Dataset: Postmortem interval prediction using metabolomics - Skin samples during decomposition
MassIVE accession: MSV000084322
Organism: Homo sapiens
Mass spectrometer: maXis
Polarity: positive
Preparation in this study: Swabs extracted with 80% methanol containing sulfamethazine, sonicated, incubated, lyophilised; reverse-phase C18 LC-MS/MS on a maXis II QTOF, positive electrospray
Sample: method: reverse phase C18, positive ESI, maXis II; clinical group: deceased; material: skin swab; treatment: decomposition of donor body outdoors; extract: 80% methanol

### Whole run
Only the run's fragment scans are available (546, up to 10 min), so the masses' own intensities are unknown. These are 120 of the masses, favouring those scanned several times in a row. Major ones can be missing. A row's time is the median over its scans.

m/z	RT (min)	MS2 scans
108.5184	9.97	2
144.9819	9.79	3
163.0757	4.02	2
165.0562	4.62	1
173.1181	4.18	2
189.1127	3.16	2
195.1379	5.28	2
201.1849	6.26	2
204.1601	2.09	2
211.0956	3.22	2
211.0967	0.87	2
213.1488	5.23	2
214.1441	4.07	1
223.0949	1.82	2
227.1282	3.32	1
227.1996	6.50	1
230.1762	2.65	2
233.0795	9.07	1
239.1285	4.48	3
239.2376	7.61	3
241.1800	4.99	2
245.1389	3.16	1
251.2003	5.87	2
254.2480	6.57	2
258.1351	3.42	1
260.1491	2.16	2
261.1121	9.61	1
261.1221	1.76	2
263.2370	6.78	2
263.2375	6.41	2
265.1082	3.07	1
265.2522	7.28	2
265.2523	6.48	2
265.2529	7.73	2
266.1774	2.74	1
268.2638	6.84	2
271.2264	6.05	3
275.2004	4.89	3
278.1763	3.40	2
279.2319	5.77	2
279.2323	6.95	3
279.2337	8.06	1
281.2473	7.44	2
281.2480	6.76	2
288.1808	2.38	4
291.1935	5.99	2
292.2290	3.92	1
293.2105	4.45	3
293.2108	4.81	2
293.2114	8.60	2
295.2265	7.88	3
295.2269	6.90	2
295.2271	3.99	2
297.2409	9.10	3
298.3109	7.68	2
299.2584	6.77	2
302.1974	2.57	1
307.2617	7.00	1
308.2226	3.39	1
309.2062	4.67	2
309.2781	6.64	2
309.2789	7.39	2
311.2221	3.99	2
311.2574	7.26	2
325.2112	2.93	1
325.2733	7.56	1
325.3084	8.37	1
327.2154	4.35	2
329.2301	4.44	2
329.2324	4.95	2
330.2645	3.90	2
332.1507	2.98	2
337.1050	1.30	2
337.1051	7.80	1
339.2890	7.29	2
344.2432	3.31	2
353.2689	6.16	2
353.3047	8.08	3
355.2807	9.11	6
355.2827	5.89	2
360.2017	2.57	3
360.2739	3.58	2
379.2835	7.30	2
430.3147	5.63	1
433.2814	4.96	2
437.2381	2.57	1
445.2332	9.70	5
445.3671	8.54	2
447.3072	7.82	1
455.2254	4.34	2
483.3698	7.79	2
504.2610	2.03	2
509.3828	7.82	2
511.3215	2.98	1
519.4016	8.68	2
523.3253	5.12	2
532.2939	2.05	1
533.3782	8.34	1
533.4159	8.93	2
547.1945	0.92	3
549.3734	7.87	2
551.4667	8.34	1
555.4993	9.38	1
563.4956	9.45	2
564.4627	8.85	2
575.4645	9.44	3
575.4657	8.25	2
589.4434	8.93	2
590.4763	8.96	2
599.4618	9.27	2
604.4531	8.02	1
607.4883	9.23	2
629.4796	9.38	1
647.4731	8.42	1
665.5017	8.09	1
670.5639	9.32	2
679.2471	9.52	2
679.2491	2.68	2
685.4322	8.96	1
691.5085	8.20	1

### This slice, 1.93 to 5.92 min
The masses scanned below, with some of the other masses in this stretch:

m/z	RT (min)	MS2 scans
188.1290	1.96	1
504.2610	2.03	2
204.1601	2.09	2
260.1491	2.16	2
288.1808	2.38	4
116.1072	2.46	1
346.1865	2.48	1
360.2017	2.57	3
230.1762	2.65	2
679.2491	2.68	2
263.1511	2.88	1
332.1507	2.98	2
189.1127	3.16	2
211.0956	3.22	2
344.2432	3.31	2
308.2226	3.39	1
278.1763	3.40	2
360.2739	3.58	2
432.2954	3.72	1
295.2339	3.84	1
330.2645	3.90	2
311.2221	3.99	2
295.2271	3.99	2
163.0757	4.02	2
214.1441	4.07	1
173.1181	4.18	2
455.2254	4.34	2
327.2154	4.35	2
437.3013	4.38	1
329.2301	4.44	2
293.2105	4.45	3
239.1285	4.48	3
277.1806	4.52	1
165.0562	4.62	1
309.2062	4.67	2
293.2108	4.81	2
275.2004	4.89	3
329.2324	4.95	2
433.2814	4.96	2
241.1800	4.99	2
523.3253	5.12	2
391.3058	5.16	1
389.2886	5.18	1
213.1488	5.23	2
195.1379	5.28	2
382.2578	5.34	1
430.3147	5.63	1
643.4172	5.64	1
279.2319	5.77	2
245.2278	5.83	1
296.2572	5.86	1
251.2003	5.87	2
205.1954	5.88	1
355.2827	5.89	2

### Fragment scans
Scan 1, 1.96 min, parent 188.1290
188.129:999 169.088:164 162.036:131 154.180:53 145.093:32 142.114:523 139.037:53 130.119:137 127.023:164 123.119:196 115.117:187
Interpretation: Best ion formula, uncertain: C9H18NO3+. This scan alone may not settle the call. Much of the strong signal is not assigned to this ion.

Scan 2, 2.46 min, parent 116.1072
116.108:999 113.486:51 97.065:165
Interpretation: Best ion formula, uncertain: C6H14NO+. May be an in-source fragment.

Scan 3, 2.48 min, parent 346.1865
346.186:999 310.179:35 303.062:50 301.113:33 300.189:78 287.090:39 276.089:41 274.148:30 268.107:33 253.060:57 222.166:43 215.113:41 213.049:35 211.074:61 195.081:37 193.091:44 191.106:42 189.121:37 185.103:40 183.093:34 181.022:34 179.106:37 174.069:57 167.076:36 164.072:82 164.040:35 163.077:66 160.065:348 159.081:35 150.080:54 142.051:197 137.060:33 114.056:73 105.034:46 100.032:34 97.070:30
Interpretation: Fragments with one fitting formula: 114.056 C5H8NO2+.

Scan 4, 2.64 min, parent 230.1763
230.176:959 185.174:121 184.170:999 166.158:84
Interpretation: Assigned ions: 184.170 C11H22NO+, 166.158 C11H20N+. C12H24NO3+; most likely C12H23NO3 as [M+H]+. No structure assigned.

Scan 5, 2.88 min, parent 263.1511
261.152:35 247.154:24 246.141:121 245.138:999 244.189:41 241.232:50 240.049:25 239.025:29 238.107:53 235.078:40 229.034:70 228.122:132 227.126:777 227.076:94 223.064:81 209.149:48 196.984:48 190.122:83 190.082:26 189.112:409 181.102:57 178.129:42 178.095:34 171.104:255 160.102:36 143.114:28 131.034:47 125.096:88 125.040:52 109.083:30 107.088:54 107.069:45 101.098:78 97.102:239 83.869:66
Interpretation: Peaks explained: 245.138 C12H21O5+, 227.126 C12H19O4+. A weak lead: MG 9:1;O2, C12H22O6, [M+H]+.

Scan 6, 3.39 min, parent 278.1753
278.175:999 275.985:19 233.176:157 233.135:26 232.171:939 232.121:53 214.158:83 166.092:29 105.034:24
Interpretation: C16H24NO3+; most likely C16H23NO3 as [M+H]+. No structure assigned.

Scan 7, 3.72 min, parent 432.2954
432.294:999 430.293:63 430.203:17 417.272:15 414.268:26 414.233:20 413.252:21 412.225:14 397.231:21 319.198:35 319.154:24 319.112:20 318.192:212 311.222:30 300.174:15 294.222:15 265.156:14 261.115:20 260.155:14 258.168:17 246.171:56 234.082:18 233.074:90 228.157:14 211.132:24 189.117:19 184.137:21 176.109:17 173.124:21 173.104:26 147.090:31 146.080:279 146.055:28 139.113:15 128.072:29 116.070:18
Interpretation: Fragments with one fitting formula: 146.080 C6H12NO3+, 128.072 C6H10NO2+, 116.070 C5H10NO2+.

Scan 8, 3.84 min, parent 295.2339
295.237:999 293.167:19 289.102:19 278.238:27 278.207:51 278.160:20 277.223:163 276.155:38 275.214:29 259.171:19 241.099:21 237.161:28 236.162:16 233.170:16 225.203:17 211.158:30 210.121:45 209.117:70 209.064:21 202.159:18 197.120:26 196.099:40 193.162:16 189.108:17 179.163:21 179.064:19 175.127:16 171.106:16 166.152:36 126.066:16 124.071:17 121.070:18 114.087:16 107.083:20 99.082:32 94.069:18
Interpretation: Mass differences fit NH3 to 278.207, H2O to 277.223.

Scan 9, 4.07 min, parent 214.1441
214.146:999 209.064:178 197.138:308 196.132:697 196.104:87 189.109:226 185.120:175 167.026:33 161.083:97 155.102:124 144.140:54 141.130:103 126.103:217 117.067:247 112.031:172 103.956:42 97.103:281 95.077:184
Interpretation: Best ion formula, uncertain: C11H20NO3+.

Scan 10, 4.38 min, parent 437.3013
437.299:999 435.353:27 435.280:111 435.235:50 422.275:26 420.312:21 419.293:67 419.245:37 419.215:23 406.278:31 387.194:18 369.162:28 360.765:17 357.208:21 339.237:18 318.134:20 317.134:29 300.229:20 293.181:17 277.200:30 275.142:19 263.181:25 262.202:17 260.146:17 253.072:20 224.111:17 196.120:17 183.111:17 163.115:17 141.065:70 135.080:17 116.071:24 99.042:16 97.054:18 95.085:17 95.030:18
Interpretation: Mass differences fit H2O to 419.293. Fragments with one fitting formula: 116.071 C5H10NO2+.

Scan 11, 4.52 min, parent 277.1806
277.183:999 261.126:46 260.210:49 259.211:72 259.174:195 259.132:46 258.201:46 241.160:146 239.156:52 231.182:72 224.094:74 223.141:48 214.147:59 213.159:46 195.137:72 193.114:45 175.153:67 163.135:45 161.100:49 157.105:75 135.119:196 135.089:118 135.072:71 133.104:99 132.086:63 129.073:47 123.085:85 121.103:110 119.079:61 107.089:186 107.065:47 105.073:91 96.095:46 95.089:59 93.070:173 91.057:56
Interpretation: Best ion formula, uncertain: C17H25O3+. The call may need more than this one scan.

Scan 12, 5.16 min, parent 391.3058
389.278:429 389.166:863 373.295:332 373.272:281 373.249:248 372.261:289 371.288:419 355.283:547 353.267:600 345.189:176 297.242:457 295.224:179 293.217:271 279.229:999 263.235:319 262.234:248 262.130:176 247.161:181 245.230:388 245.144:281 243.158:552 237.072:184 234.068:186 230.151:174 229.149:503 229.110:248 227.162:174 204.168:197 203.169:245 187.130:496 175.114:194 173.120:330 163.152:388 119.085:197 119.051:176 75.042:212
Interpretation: Mass differences fit H2O to 373.295, 2 H2O to 355.283.

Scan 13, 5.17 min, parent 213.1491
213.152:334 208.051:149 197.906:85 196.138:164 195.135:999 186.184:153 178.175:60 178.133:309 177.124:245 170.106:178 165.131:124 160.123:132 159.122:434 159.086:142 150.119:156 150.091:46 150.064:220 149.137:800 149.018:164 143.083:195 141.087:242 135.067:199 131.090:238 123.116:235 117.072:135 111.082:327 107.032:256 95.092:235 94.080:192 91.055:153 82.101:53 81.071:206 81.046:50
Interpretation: Ion formula C12H21O3+; adduct and structure open. This scan alone may not settle the call. Much of the strong signal is not assigned to this ion.

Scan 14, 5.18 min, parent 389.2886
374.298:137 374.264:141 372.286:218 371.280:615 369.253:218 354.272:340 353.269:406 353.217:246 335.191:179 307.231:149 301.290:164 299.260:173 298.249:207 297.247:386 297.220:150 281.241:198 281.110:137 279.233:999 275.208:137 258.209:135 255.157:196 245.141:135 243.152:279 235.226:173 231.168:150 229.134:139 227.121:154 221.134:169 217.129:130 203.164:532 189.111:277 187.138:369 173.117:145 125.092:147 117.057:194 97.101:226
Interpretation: Mass differences fit H2O to 371.280, 2 H2O to 353.269. Fragments with one fitting formula: 97.101 C7H13+.

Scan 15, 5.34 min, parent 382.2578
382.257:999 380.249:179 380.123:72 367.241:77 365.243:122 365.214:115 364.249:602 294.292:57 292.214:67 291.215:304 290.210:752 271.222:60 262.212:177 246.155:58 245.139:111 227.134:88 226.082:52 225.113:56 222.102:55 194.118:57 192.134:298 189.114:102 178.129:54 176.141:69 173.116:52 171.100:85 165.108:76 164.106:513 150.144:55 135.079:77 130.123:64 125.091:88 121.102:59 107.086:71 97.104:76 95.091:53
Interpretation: Assigned ions: 364.249 C21H34NO4+, 290.210 C18H28NO2+, 245.139 C12H21O5+, 189.114 C9H17O4+, 171.100 C9H15O3+, 164.106 C10H14NO+. Best ion formula, uncertain: C21H36NO5+.
Possible structures for C21H35NO5 [M+H]+ (probability): 2,3-dihydroxypropyl 4-(11-hydroxyundecylamino)benzoate, O=C(OCC(O)CO)c1ccc(NCCCCCCCCCCCO)cc1 (0.20); other (0.80)

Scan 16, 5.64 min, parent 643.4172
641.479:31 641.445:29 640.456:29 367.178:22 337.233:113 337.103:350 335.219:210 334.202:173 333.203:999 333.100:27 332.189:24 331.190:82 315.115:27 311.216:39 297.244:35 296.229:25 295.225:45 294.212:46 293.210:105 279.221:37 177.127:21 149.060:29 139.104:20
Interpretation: Ion formula C36H60NaO8+; adduct and structure open.

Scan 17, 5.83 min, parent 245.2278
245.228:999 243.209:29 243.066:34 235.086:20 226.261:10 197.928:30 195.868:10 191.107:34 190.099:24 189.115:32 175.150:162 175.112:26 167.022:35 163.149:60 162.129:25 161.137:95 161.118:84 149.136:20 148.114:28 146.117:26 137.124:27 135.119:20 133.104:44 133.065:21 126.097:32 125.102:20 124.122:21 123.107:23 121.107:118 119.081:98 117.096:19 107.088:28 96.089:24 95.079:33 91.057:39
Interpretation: Best ion formula, uncertain: C18H29+. The call may need more than this one scan.

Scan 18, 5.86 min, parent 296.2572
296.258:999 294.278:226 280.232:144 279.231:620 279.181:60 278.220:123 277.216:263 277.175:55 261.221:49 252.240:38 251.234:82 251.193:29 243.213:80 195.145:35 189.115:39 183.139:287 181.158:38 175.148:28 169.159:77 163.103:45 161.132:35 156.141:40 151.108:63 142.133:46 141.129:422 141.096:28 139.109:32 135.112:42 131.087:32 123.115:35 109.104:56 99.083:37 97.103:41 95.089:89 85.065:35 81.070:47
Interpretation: Fragment formulas: 279.231 C18H31O2+, 141.129 C9H17O+. Ion formula C18H34NO2+; adduct and structure open.

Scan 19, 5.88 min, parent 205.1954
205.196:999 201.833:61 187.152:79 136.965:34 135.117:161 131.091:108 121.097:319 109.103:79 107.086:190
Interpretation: Fragment formulas: 135.117 C10H15+, 107.086 C8H11+. Ion formula C15H25+; adduct and structure open.

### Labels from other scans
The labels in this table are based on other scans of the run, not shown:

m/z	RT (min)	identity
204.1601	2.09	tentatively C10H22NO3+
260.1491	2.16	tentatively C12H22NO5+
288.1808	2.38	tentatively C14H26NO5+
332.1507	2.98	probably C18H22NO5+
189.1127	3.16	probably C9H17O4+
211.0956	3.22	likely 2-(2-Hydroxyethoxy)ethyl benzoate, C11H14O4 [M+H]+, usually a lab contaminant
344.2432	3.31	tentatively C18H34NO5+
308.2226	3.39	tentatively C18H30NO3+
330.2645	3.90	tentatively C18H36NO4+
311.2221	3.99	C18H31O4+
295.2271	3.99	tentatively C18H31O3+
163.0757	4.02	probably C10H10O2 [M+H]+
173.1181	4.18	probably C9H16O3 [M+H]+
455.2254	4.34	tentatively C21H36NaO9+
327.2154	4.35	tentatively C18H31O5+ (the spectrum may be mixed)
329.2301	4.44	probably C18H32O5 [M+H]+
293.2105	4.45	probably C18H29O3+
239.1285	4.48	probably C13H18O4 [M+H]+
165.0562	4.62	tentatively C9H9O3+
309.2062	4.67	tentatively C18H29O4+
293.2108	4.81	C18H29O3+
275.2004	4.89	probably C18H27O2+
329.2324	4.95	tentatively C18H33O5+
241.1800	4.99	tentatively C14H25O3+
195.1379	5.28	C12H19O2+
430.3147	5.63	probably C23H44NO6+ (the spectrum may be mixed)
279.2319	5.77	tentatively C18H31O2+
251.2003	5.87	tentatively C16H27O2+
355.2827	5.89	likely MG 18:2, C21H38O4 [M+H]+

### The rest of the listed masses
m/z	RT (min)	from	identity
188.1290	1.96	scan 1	tentatively C9H18NO3+ (the spectrum may be mixed)
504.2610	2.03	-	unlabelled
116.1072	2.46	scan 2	tentatively C6H14NO+
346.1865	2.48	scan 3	unlabelled
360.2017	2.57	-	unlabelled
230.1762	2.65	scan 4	probably C12H23NO3 [M+H]+
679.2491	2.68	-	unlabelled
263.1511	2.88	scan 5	tentatively MG 9:1;O2, C12H22O6 [M+H]+
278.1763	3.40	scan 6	probably C16H23NO3 [M+H]+
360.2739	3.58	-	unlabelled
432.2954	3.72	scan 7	unlabelled
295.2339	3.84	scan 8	unlabelled
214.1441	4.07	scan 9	tentatively C11H20NO3+
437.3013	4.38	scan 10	unlabelled
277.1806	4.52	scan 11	tentatively C17H25O3+
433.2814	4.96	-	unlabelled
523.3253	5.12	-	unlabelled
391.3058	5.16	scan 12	unlabelled
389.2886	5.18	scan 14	unlabelled
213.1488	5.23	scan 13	probably C12H21O3+ (the spectrum may be mixed)
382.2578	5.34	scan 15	tentatively C21H36NO5+
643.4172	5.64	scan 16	C36H60NaO8+
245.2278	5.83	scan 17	tentatively C18H29+
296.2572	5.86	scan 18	C18H34NO2+
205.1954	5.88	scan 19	probably C15H25+